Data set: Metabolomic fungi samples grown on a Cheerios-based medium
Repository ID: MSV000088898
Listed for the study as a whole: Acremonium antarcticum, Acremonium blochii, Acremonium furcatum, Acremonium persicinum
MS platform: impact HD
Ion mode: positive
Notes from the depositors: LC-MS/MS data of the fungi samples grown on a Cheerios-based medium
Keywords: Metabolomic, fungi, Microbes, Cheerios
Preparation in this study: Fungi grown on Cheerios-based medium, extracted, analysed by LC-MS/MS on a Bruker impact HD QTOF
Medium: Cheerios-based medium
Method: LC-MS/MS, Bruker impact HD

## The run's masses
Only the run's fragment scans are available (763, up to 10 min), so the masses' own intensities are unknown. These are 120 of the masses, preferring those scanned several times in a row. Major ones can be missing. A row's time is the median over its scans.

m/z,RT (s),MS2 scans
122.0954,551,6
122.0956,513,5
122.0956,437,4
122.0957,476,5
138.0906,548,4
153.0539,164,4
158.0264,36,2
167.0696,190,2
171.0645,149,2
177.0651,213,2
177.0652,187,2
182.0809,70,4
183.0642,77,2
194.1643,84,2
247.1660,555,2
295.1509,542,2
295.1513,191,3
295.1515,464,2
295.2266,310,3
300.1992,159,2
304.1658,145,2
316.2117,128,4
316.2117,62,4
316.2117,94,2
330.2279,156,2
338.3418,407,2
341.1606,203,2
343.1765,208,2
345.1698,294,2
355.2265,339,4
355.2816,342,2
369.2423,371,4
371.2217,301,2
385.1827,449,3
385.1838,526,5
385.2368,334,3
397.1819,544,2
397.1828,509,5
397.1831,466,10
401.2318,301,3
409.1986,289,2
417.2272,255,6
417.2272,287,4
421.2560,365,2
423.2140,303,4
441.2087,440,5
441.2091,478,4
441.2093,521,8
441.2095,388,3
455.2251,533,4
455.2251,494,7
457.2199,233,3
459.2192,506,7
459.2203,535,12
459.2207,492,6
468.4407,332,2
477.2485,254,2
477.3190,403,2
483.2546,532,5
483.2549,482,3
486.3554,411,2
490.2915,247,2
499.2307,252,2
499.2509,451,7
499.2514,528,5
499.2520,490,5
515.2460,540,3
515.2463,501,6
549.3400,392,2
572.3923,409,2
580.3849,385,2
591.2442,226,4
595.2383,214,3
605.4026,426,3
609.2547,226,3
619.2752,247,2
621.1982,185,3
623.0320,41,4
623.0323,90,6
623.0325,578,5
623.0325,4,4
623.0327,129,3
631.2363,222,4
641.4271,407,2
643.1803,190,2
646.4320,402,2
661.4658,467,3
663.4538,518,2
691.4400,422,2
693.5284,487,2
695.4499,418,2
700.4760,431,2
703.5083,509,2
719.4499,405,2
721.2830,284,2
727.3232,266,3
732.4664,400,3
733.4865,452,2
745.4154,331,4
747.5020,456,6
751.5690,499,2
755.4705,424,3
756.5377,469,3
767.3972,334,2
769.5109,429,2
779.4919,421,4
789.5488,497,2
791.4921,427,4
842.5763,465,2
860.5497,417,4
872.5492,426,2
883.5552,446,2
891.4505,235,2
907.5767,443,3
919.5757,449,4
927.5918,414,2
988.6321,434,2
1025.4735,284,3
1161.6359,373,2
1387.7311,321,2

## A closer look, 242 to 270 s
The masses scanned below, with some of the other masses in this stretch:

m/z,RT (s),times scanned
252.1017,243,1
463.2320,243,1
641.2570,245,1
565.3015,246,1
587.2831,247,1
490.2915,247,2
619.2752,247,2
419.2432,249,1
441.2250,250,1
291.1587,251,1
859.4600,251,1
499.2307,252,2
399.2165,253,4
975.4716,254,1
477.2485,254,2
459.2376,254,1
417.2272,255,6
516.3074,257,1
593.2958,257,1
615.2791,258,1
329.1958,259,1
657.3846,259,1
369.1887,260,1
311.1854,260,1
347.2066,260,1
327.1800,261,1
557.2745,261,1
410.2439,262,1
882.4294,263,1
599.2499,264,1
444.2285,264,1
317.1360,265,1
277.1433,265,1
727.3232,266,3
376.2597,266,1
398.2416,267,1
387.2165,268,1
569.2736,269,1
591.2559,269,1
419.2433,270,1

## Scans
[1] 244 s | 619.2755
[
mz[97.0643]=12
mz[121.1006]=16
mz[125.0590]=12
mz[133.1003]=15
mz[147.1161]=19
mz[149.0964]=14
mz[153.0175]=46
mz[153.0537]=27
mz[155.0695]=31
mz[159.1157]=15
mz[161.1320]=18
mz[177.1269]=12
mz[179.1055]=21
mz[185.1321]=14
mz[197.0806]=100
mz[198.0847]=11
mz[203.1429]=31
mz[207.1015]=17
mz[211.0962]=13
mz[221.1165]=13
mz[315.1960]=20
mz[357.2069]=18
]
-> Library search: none. No confident formula. Low-mass fragments fit 161.1320 C12H17+, 155.0695 C8H11O3+, 153.0537 C8H9O3+, 147.1161 C11H15+, 133.1003 C10H13+, 125.0590 C7H9O2+, 121.1006 C9H13+, 97.0643 C6H9O+.

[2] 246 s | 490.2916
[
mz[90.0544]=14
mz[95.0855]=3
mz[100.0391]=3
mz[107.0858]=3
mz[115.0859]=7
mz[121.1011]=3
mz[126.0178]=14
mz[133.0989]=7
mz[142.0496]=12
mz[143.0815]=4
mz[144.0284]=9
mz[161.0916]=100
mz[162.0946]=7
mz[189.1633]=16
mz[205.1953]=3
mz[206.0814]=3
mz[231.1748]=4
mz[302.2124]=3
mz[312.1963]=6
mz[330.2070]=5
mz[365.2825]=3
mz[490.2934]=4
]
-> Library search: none. No confident formula. Low-mass fragments fit 161.0916 C6H13N2O3+, 144.0284 C5H6NO4+, 142.0496 C6H8NO3+, 126.0178 C5H4NO3+, 115.0859 C5H11N2O+, 90.0544 C3H8NO2+.

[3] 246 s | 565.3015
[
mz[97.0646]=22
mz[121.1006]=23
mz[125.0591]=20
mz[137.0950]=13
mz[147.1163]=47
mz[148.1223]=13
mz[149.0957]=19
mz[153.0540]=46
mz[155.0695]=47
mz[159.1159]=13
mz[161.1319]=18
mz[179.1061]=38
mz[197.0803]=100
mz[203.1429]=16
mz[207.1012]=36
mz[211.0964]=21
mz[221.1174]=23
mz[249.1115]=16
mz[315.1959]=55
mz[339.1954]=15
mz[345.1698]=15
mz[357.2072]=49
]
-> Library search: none. No confident formula. Low-mass fragments fit 161.1319 C12H17+, 159.1159 C12H15+, 155.0695 C8H11O3+, 153.0540 C8H9O3+, 149.0957 C10H13O+, 147.1163 C11H15+, 125.0591 C7H9O2+, 121.1006 C9H13+, 97.0646 C6H9O+.

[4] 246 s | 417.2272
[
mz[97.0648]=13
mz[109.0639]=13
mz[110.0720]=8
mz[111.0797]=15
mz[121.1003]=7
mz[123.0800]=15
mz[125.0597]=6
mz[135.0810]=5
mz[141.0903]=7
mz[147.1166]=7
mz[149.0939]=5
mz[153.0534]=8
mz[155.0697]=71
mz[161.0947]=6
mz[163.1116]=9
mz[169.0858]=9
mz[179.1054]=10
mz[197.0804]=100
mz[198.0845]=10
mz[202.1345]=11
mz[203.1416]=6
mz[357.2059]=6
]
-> The ion is C24H33O6+. Confidence 1.00.
Peak formulas, by exact mass:
203.1416 C14H19O+
202.1345 C14H18O+•
179.1054 C11H15O2+
169.0858 C9H13O3+
163.1116 C11H15O+
161.0947 C11H13O+
155.0697 C8H11O3+
153.0534 C8H9O3+
147.1166 C11H15+
141.0903 C8H13O2+
125.0597 C7H9O2+
121.1003 C9H13+
111.0797 C7H11O+
109.0639 C7H9O+
97.0648 C6H9O+

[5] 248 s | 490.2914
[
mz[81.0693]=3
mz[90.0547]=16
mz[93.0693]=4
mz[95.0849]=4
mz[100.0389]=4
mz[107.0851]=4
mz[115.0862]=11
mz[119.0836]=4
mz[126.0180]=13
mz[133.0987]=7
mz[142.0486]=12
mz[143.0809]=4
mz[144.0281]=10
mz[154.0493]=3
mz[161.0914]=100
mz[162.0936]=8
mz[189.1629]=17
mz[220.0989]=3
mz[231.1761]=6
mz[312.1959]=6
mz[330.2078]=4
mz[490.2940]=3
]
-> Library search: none. No confident formula. Low-mass fragments fit 161.0914 C6H13N2O3+, 126.0180 C5H4NO3+, 115.0862 C5H11N2O+, 90.0547 C3H8NO2+.

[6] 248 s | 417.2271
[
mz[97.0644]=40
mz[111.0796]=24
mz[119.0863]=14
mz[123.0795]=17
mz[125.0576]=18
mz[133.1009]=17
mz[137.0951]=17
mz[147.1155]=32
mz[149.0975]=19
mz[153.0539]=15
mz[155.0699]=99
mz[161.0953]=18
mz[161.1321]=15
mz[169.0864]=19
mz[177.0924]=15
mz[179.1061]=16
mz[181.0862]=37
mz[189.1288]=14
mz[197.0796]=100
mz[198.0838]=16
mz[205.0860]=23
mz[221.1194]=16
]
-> Likely formula C24H32O6 ([M+H]+, ion C24H33O6+). Confidence 0.91.
Peak formulas, by exact mass:
205.0860 C12H13O3+
181.0862 C10H13O3+
179.1061 C11H15O2+
161.1321 C12H17+
161.0953 C11H13O+
155.0699 C8H11O3+
153.0539 C8H9O3+
147.1155 C11H15+
137.0951 C9H13O+
133.1009 C10H13+
111.0796 C7H11O+
97.0644 C6H9O+
Structure candidates, most likely first:
Penicyrone B, COc1c(C)c(C(C)(O)C=C(C)C(O)C(C)=CC2(C)OC(C)C3(C)OC23)oc(=O)c1C as [M+H-H2O]+, p=0.11
Verrucosidin, COc1c(C)c(C2(C)OC2C(C)=CC(C)=CC2(C)OC(C)C3(C)OC23)oc(=O)c1C as [M+H]+, p=0.11
Verrucosidinol, COc1c(C)c(C(C)(O)C(O)C(C)=CC(C)=CC2(C)OC(C)C3(C)OC23)oc(=O)c1C as [M+H-H2O]+, p=0.05
something else, p=0.73

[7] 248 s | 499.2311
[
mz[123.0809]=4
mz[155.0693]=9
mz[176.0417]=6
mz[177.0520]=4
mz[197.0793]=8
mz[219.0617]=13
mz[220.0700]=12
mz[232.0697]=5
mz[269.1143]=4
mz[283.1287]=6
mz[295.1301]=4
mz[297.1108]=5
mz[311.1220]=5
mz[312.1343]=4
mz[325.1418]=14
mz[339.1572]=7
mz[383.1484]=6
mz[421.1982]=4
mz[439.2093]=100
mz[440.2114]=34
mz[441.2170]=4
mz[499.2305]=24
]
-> Best ion formula, uncertain: C26H36NaO8+. A better scan would help confirm this. Confidence 0.67.
Peak formulas, by exact mass:
499.2305 C26H36NaO8+ (precursor)
439.2093 C26H31O6+
339.1572 C21H23O4+
325.1418 C20H21O4+
297.1108 C18H17O4+
283.1287 C16H20NaO3+
220.0700 C10H13NaO4+•
219.0617 C10H12NaO4+
177.0520 C8H10NaO3+
155.0693 C8H11O3+

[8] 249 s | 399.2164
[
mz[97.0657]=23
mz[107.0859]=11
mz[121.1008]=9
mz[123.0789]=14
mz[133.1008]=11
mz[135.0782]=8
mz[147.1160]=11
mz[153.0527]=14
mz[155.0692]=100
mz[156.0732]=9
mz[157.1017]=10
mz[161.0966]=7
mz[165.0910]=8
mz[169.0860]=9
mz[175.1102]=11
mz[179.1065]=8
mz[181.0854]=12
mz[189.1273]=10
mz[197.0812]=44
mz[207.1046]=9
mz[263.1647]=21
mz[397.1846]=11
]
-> The ion is C24H31O5+. Confidence 1.00. Class: Fatty Acyls.
Peak formulas, by exact mass:
189.1273 C13H17O+
181.0854 C10H13O3+
179.1065 C11H15O2+
175.1102 C12H15O+
169.0860 C9H13O3+
165.0910 C10H13O2+
155.0692 C8H11O3+
147.1160 C11H15+
133.1008 C10H13+
121.1008 C9H13+
107.0859 C8H11+
Structure candidates, most likely first:
Penicyrone B, COc1c(C)c(C(C)(O)C=C(C)C(O)C(C)=CC2(C)OC(C)C3(C)OC23)oc(=O)c1C as [M+H-2H2O]+, p=0.22
Verrucosidin, COc1c(C)c(C2(C)OC2C(C)=CC(C)=CC2(C)OC(C)C3(C)OC23)oc(=O)c1C as [M+H-H2O]+, p=0.19
Verrucosidinol, COc1c(C)c(C(C)(O)C(O)C(C)=CC(C)=CC2(C)OC(C)C3(C)OC23)oc(=O)c1C as [M+H-2H2O]+, p=0.16
something else, p=0.43

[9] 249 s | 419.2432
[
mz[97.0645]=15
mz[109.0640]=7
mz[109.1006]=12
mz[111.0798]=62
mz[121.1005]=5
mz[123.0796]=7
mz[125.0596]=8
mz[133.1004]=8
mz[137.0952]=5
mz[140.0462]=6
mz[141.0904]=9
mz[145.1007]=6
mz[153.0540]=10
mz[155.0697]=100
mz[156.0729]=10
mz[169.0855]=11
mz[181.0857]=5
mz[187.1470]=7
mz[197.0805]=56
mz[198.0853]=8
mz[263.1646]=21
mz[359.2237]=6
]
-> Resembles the [M+H]+ spectrum of Penicyrone B (COc1c(C)c(C(C)(O)C=C(C)C(O)C(C)=CC2(C)OC(C)C3(C)OC23)oc(=O)c1C, m/z 435.2377); the precursor differs by -O. So [M+H]+ of C24H34O6. Reads as one oxygen fewer (a deoxy form). The link is tentative.
Peak formulas, by exact mass:
187.1470 C14H19+
181.0857 C10H13O3+
169.0855 C9H13O3+
155.0697 C8H11O3+
153.0540 C8H9O3+
145.1007 C11H13+
141.0904 C8H13O2+
137.0952 C9H13O+
133.1004 C10H13+
125.0596 C7H9O2+
121.1005 C9H13+
111.0798 C7H11O+
109.1006 C8H13+
109.0640 C7H9O+
97.0645 C6H9O+

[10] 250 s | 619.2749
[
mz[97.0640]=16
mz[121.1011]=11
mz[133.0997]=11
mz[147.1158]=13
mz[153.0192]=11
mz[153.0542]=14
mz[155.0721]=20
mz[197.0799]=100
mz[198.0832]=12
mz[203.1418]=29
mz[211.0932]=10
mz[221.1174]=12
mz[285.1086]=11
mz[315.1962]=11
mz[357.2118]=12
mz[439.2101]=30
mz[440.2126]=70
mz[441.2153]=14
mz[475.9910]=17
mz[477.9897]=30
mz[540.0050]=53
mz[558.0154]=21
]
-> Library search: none. No confident formula. Mass differences fit C6H12O6 to 439.2101. Low-mass fragments fit 153.0542 C8H9O3+, 147.1158 C11H15+, 121.1011 C9H13+, 97.0640 C6H9O+.

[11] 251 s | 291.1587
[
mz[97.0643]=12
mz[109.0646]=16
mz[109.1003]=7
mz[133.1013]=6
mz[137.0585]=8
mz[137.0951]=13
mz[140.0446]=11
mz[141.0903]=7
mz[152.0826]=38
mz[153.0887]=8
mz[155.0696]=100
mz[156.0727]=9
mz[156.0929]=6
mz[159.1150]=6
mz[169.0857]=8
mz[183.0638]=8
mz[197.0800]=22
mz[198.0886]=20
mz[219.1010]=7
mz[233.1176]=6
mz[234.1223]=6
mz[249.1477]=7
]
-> Likely formula C17H22O4 ([M+H]+, ion C17H23O4+). Confidence 0.75. Class: Pyrans.
Peak formulas, by exact mass:
249.1477 C15H21O3+
219.1010 C13H15O3+
198.0886 C10H14O4+•
183.0638 C9H11O4+
169.0857 C9H13O3+
155.0696 C8H11O3+
152.0826 C9H12O2+•
141.0903 C8H13O2+
137.0951 C9H13O+
137.0585 C8H9O2+
133.1013 C10H13+
109.1003 C8H13+
109.0646 C7H9O+
97.0643 C6H9O+

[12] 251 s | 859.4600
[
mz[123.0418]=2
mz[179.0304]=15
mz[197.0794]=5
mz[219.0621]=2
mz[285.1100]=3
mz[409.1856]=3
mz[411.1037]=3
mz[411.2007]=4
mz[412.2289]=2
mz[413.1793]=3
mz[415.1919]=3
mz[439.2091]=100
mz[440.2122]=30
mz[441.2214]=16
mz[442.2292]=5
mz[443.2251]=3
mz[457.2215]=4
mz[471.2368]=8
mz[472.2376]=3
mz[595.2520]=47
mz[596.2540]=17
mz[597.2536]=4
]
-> Likely formula C24H34O6 ([2M+Na]+, ion C48H68NaO12+). Confidence 0.77. Class: Pyrans. This ion alone may not settle the call.
Peak formulas, by exact mass:
595.2520 C33H39O10+
471.2368 C27H35O7+
439.2091 C26H31O6+
411.2007 C21H31O8+
179.0304 C7H8NaO4+

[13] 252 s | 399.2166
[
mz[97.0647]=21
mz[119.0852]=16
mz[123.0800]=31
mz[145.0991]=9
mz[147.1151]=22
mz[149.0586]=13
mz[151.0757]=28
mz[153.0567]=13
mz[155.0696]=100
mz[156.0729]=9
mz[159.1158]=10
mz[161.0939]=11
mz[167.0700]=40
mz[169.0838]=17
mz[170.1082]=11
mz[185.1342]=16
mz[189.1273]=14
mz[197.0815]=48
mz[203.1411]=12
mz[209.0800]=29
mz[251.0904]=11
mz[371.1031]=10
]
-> The ion is C24H31O5+. Confidence 1.00. Class: Fatty Acyls.
Peak formulas, by exact mass:
251.0904 C13H15O5+
209.0800 C11H13O4+
189.1273 C13H17O+
170.1082 C13H14+•
167.0700 C9H11O3+
159.1158 C12H15+
155.0696 C8H11O3+
151.0757 C9H11O2+
149.0586 C9H9O2+
119.0852 C9H11+
97.0647 C6H9O+
Structure candidates, most likely first:
Penicyrone B, COc1c(C)c(C(C)(O)C=C(C)C(O)C(C)=CC2(C)OC(C)C3(C)OC23)oc(=O)c1C as [M+H-2H2O]+, p=0.22
Verrucosidin, COc1c(C)c(C2(C)OC2C(C)=CC(C)=CC2(C)OC(C)C3(C)OC23)oc(=O)c1C as [M+H-H2O]+, p=0.19
Verrucosidinol, COc1c(C)c(C(C)(O)C(O)C(C)=CC(C)=CC2(C)OC(C)C3(C)OC23)oc(=O)c1C as [M+H-2H2O]+, p=0.16
something else, p=0.43

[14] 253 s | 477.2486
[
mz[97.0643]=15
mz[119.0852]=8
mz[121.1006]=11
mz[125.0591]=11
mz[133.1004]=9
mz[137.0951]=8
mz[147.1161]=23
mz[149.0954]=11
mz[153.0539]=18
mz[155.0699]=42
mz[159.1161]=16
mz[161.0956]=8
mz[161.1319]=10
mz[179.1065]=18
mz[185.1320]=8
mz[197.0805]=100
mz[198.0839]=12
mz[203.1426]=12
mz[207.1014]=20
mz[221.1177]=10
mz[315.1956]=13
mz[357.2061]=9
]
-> Level 3: related to the [M+H]+ ion of Penicyrone B, COc1c(C)c(C(C)(O)C=C(C)C(O)C(C)=CC2(C)OC(C)C3(C)OC23)oc(=O)c1C, with +C2H2O (+42.0106 Da). So [M+H]+ of C26H36O8. Treat the relationship as a lead only.
Peak formulas, by exact mass:
207.1014 C12H15O3+
203.1426 C14H19O+
185.1320 C14H17+
179.1065 C11H15O2+
161.1319 C12H17+
161.0956 C11H13O+
159.1161 C12H15+
155.0699 C8H11O3+
153.0539 C8H9O3+
149.0954 C10H13O+
147.1161 C11H15+
137.0951 C9H13O+
133.1004 C10H13+
125.0591 C7H9O2+
121.1006 C9H13+
119.0852 C9H11+
97.0643 C6H9O+

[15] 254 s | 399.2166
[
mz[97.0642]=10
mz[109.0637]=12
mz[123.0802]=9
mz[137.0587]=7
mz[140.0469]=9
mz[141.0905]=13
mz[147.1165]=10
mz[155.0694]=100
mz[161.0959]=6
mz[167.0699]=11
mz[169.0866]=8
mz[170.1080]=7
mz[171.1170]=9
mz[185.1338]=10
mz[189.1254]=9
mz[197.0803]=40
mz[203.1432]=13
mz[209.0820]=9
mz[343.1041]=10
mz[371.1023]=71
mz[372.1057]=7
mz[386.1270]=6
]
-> The ion is C24H31O5+. Confidence 1.00. Class: Fatty Acyls.
Peak formulas, by exact mass:
203.1432 C14H19O+
171.1170 C13H15+
167.0699 C9H11O3+
161.0959 C11H13O+
155.0694 C8H11O3+
147.1165 C11H15+
141.0905 C8H13O2+
137.0587 C8H9O2+
109.0637 C7H9O+
97.0642 C6H9O+
Structure candidates, most likely first:
Penicyrone B, COc1c(C)c(C(C)(O)C=C(C)C(O)C(C)=CC2(C)OC(C)C3(C)OC23)oc(=O)c1C as [M+H-2H2O]+, p=0.22
Verrucosidin, COc1c(C)c(C2(C)OC2C(C)=CC(C)=CC2(C)OC(C)C3(C)OC23)oc(=O)c1C as [M+H-H2O]+, p=0.19
Verrucosidinol, COc1c(C)c(C(C)(O)C(O)C(C)=CC(C)=CC2(C)OC(C)C3(C)OC23)oc(=O)c1C as [M+H-2H2O]+, p=0.16
something else, p=0.43

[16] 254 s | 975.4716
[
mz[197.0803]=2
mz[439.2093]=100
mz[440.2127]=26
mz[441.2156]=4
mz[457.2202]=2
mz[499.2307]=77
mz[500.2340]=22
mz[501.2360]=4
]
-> Appears at about the same time as scan 14, and together they fit one molecule, C26H36O8, as [M+H]+ there and [2M+Na]+ here. The ion is then C52H72NaO16+.
Peak formulas, by exact mass:
499.2307 C28H35O8+
439.2093 C26H31O6+

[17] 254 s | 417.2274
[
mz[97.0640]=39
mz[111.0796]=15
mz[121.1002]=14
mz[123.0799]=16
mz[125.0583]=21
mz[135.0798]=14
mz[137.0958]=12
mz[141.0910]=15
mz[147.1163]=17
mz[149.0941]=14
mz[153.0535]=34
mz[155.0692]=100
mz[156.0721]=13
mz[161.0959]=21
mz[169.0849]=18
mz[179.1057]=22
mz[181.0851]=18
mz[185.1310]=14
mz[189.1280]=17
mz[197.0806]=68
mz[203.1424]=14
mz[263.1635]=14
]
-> Likely formula C24H32O6 ([M+H]+, ion C24H33O6+). Confidence 0.90.
Peak formulas, by exact mass:
263.1635 C16H23O3+
203.1424 C14H19O+
185.1310 C14H17+
181.0851 C10H13O3+
179.1057 C11H15O2+
169.0849 C9H13O3+
161.0959 C11H13O+
155.0692 C8H11O3+
153.0535 C8H9O3+
147.1163 C11H15+
141.0910 C8H13O2+
137.0958 C9H13O+
135.0798 C9H11O+
125.0583 C7H9O2+
121.1002 C9H13+
111.0796 C7H11O+
97.0640 C6H9O+
Structure candidates, most likely first:
Penicyrone B, COc1c(C)c(C(C)(O)C=C(C)C(O)C(C)=CC2(C)OC(C)C3(C)OC23)oc(=O)c1C as [M+H-H2O]+, p=0.11
Verrucosidin, COc1c(C)c(C2(C)OC2C(C)=CC(C)=CC2(C)OC(C)C3(C)OC23)oc(=O)c1C as [M+H]+, p=0.11
Verrucosidinol, COc1c(C)c(C(C)(O)C(O)C(C)=CC(C)=CC2(C)OC(C)C3(C)OC23)oc(=O)c1C as [M+H-H2O]+, p=0.05
something else, p=0.73

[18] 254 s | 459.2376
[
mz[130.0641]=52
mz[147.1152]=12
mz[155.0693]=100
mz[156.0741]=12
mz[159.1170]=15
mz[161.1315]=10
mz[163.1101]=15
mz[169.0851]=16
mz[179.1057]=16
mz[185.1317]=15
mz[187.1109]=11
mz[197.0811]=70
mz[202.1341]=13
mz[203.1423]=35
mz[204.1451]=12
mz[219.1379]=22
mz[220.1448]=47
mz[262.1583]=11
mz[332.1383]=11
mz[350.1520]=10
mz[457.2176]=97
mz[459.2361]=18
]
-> The ion is C26H35O7+. Confidence 0.97.
Peak formulas, by exact mass:
459.2361 C26H35O7+ (precursor)
220.1448 C14H20O2+•
219.1379 C14H19O2+
203.1423 C14H19O+
202.1341 C14H18O+•
187.1109 C13H15O+
185.1317 C14H17+
179.1057 C11H15O2+
169.0851 C9H13O3+
163.1101 C11H15O+
161.1315 C12H17+
159.1170 C12H15+
155.0693 C8H11O3+

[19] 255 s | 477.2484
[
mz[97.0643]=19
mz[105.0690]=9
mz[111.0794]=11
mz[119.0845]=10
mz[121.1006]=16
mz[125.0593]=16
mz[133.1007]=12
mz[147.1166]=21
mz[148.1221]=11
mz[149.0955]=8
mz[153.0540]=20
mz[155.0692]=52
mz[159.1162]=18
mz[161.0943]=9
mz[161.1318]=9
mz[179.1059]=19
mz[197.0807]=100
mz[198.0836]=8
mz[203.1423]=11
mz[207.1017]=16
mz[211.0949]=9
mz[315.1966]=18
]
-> Likely formula C26H36O8 ([M+H]+, ion C26H37O8+). Confidence 0.89.
Peak formulas, by exact mass:
211.0949 C11H15O4+
207.1017 C12H15O3+
203.1423 C14H19O+
179.1059 C11H15O2+
161.1318 C12H17+
159.1162 C12H15+
155.0692 C8H11O3+
153.0540 C8H9O3+
149.0955 C10H13O+
147.1166 C11H15+
133.1007 C10H13+
125.0593 C7H9O2+
121.1006 C9H13+
119.0845 C9H11+
111.0794 C7H11O+
105.0690 C8H9+
97.0643 C6H9O+

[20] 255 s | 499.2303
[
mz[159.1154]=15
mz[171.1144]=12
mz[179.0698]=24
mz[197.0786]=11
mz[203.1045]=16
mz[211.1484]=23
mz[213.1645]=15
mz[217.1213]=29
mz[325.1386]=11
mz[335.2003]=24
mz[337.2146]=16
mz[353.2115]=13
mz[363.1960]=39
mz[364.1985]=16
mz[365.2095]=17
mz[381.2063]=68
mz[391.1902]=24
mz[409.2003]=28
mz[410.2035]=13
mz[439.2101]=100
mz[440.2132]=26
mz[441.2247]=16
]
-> Elutes with scan 14, and together they fit one molecule, C26H36O8, as [M+H]+ there and [M+Na]+ here. That would make the ion C26H36NaO8+.
Peak formulas, by exact mass:
441.2247 C26H33O6+
439.2101 C26H31O6+
409.2003 C25H29O5+
365.2095 C24H29O3+
337.2146 C23H29O2+
335.2003 C23H27O2+
217.1213 C14H17O2+
179.0698 C10H11O3+
159.1154 C12H15+

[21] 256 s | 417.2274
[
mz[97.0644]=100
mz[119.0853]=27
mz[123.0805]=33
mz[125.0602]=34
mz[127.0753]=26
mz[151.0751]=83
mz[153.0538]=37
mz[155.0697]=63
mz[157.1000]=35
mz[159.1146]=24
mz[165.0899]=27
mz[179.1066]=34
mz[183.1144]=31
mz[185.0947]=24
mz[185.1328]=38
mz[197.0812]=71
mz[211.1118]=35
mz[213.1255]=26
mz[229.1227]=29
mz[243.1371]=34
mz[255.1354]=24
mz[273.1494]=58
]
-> Best ion formula, uncertain: C24H33O6+. Confidence 0.59.
Peak formulas, by exact mass:
243.1371 C16H19O2+
211.1118 C15H15O+
185.1328 C14H17+
185.0947 C13H13O+
179.1066 C11H15O2+
165.0899 C10H13O2+
157.1000 C12H13+
155.0697 C8H11O3+
153.0538 C8H9O3+
151.0751 C9H11O2+
127.0753 C7H11O2+
125.0602 C7H9O2+
119.0853 C9H11+
97.0644 C6H9O+

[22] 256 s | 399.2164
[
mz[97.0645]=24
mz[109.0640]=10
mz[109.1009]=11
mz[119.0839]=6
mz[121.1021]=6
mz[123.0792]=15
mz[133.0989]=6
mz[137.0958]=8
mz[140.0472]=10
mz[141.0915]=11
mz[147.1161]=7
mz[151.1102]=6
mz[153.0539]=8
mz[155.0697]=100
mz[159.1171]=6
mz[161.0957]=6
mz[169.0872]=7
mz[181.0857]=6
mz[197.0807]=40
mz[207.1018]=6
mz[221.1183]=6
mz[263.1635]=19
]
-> The ion is C24H31O5+. Confidence 1.00. Class: Fatty Acyls.
Peak formulas, by exact mass:
263.1635 C16H23O3+
181.0857 C10H13O3+
161.0957 C11H13O+
159.1171 C12H15+
155.0697 C8H11O3+
153.0539 C8H9O3+
151.1102 C10H15O+
147.1161 C11H15+
137.0958 C9H13O+
109.1009 C8H13+
109.0640 C7H9O+
97.0645 C6H9O+
Structure candidates, most likely first:
Penicyrone B, COc1c(C)c(C(C)(O)C=C(C)C(O)C(C)=CC2(C)OC(C)C3(C)OC23)oc(=O)c1C as [M+H-2H2O]+, p=0.22
Verrucosidin, COc1c(C)c(C2(C)OC2C(C)=CC(C)=CC2(C)OC(C)C3(C)OC23)oc(=O)c1C as [M+H-H2O]+, p=0.19
Verrucosidinol, COc1c(C)c(C(C)(O)C(O)C(C)=CC(C)=CC2(C)OC(C)C3(C)OC23)oc(=O)c1C as [M+H-2H2O]+, p=0.16
something else, p=0.43

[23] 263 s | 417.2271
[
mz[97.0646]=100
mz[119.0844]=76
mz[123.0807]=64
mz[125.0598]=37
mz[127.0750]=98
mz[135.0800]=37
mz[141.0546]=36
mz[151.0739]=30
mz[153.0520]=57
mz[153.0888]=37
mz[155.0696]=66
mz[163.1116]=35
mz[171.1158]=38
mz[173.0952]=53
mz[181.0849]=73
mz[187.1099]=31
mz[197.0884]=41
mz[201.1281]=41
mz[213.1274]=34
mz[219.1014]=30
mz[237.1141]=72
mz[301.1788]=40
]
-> Likely formula C24H32O6 ([M+H]+, ion C24H33O6+). Confidence 0.91.
Peak formulas, by exact mass:
301.1788 C19H25O3+
219.1014 C13H15O3+
213.1274 C15H17O+
181.0849 C10H13O3+
173.0952 C12H13O+
171.1158 C13H15+
163.1116 C11H15O+
155.0696 C8H11O3+
151.0739 C9H11O2+
141.0546 C7H9O3+
135.0800 C9H11O+
127.0750 C7H11O2+
125.0598 C7H9O2+
119.0844 C9H11+
97.0646 C6H9O+
Structure candidates, most likely first:
Verrucosidin, COc1c(C)c(C2(C)OC2C(C)=CC(C)=CC2(C)OC(C)C3(C)OC23)oc(=O)c1C as [M+H]+, p=0.45
Penicyrone B, COc1c(C)c(C(C)(O)C=C(C)C(O)C(C)=CC2(C)OC(C)C3(C)OC23)oc(=O)c1C as [M+H-H2O]+, p=0.06
COc1c(C)c(C(C)=CC(C)=CC(C)=CC2(C)OC(C)C3(CO)OC23)oc(=O)c1C as [M+H]+ (in silico), p=0.05
something else, p=0.44

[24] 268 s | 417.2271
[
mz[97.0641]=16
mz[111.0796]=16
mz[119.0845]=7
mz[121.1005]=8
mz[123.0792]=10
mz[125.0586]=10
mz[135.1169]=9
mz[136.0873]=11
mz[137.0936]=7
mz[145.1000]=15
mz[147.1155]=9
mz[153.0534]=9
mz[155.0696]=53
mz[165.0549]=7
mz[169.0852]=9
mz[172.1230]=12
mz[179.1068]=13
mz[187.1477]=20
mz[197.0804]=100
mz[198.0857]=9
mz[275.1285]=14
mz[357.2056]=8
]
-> The ion is C24H33O6+. Confidence 1.00.
Peak formulas, by exact mass:
357.2056 C22H29O4+
187.1477 C14H19+
179.1068 C11H15O2+
169.0852 C9H13O3+
165.0549 C9H9O3+
155.0696 C8H11O3+
153.0534 C8H9O3+
147.1155 C11H15+
145.1000 C11H13+
136.0873 C9H12O+•
135.1169 C10H15+
125.0586 C7H9O2+
121.1005 C9H13+
119.0845 C9H11+
111.0796 C7H11O+
97.0641 C6H9O+
Structure candidates, most likely first:
Penicyrone B, COc1c(C)c(C(C)(O)C=C(C)C(O)C(C)=CC2(C)OC(C)C3(C)OC23)oc(=O)c1C as [M+H-H2O]+, p=0.24
Verrucosidin, COc1c(C)c(C2(C)OC2C(C)=CC(C)=CC2(C)OC(C)C3(C)OC23)oc(=O)c1C as [M+H]+, p=0.20
Verrucosidinol, COc1c(C)c(C(C)(O)C(O)C(C)=CC(C)=CC2(C)OC(C)C3(C)OC23)oc(=O)c1C as [M+H-H2O]+, p=0.19
something else, p=0.37

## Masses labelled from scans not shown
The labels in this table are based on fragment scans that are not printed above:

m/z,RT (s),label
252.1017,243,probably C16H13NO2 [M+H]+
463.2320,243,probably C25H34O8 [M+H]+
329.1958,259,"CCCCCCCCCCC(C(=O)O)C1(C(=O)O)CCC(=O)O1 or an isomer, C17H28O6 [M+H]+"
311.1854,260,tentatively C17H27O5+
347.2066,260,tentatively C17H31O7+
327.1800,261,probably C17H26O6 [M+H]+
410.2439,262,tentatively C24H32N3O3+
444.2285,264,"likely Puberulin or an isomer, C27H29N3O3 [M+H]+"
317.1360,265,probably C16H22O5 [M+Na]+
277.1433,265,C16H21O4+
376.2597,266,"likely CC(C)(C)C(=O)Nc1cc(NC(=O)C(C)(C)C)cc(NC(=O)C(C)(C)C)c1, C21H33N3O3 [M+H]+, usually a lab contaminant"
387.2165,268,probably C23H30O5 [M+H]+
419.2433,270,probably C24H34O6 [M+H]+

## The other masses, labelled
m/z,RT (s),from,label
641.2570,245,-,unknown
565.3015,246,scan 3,unknown
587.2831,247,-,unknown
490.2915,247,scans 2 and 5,unknown
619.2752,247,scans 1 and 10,unknown
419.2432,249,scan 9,probably C24H34O6 [M+H]+
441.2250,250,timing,probably [M+Na]+ of the molecule that gives 419.2432 (C24H34O6)
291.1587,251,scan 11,probably C17H22O4 [M+H]+
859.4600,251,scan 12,probably C24H34O6 [2M+Na]+
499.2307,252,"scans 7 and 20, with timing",probably [M+Na]+ of the molecule that gives 477.2485 (C26H36O8)
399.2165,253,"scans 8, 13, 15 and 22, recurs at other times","C24H31O5+ (perhaps background, or a peak's tail)"
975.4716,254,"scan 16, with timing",probably [2M+Na]+ of the molecule that gives 477.2485 (C26H36O8)
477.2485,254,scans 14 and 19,probably C26H36O8 [M+H]+
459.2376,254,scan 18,C26H35O7+
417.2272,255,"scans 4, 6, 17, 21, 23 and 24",probably C24H32O6 [M+H]+
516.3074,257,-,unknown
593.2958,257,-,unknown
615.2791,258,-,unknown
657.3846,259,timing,probably [2M+H]+ of the molecule that gives 329.1958 (CCCCCCCCCCC(C(=O)O)C1(C(=O)O)CCC(=O)O1 or an isomer)
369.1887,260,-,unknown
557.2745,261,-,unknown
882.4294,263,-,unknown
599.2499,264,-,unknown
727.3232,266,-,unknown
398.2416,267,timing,"probably [M+Na]+ of the molecule that gives 376.2597 (C21H33N3O3), usually a lab contaminant"
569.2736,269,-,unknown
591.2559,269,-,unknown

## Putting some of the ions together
- At 249 s, 2 masses probably come from one molecule, C24H34O6: 419.2432 [M+H]+ and 441.2250 [M+Na]+.
- At 254 s, 3 masses probably come from one molecule, C26H36O8: 477.2485 [M+H]+, 499.2307 [M+Na]+ and 975.4716 [2M+Na]+.
- At 259 s, 2 masses probably come from one molecule, CCCCCCCCCCC(C(=O)O)C1(C(=O)O)CCC(=O)O1 or an isomer (C17H28O6): 329.1958 [M+H]+ and 657.3846 [2M+H]+.
- At 266 s, 2 masses probably come from one molecule, likely CC(C)(C)C(=O)Nc1cc(NC(=O)C(C)(C)C)cc(NC(=O)C(C)(C)C)c1 (C21H33N3O3), usually a lab contaminant: 376.2597 [M+H]+ and 398.2416 [M+Na]+.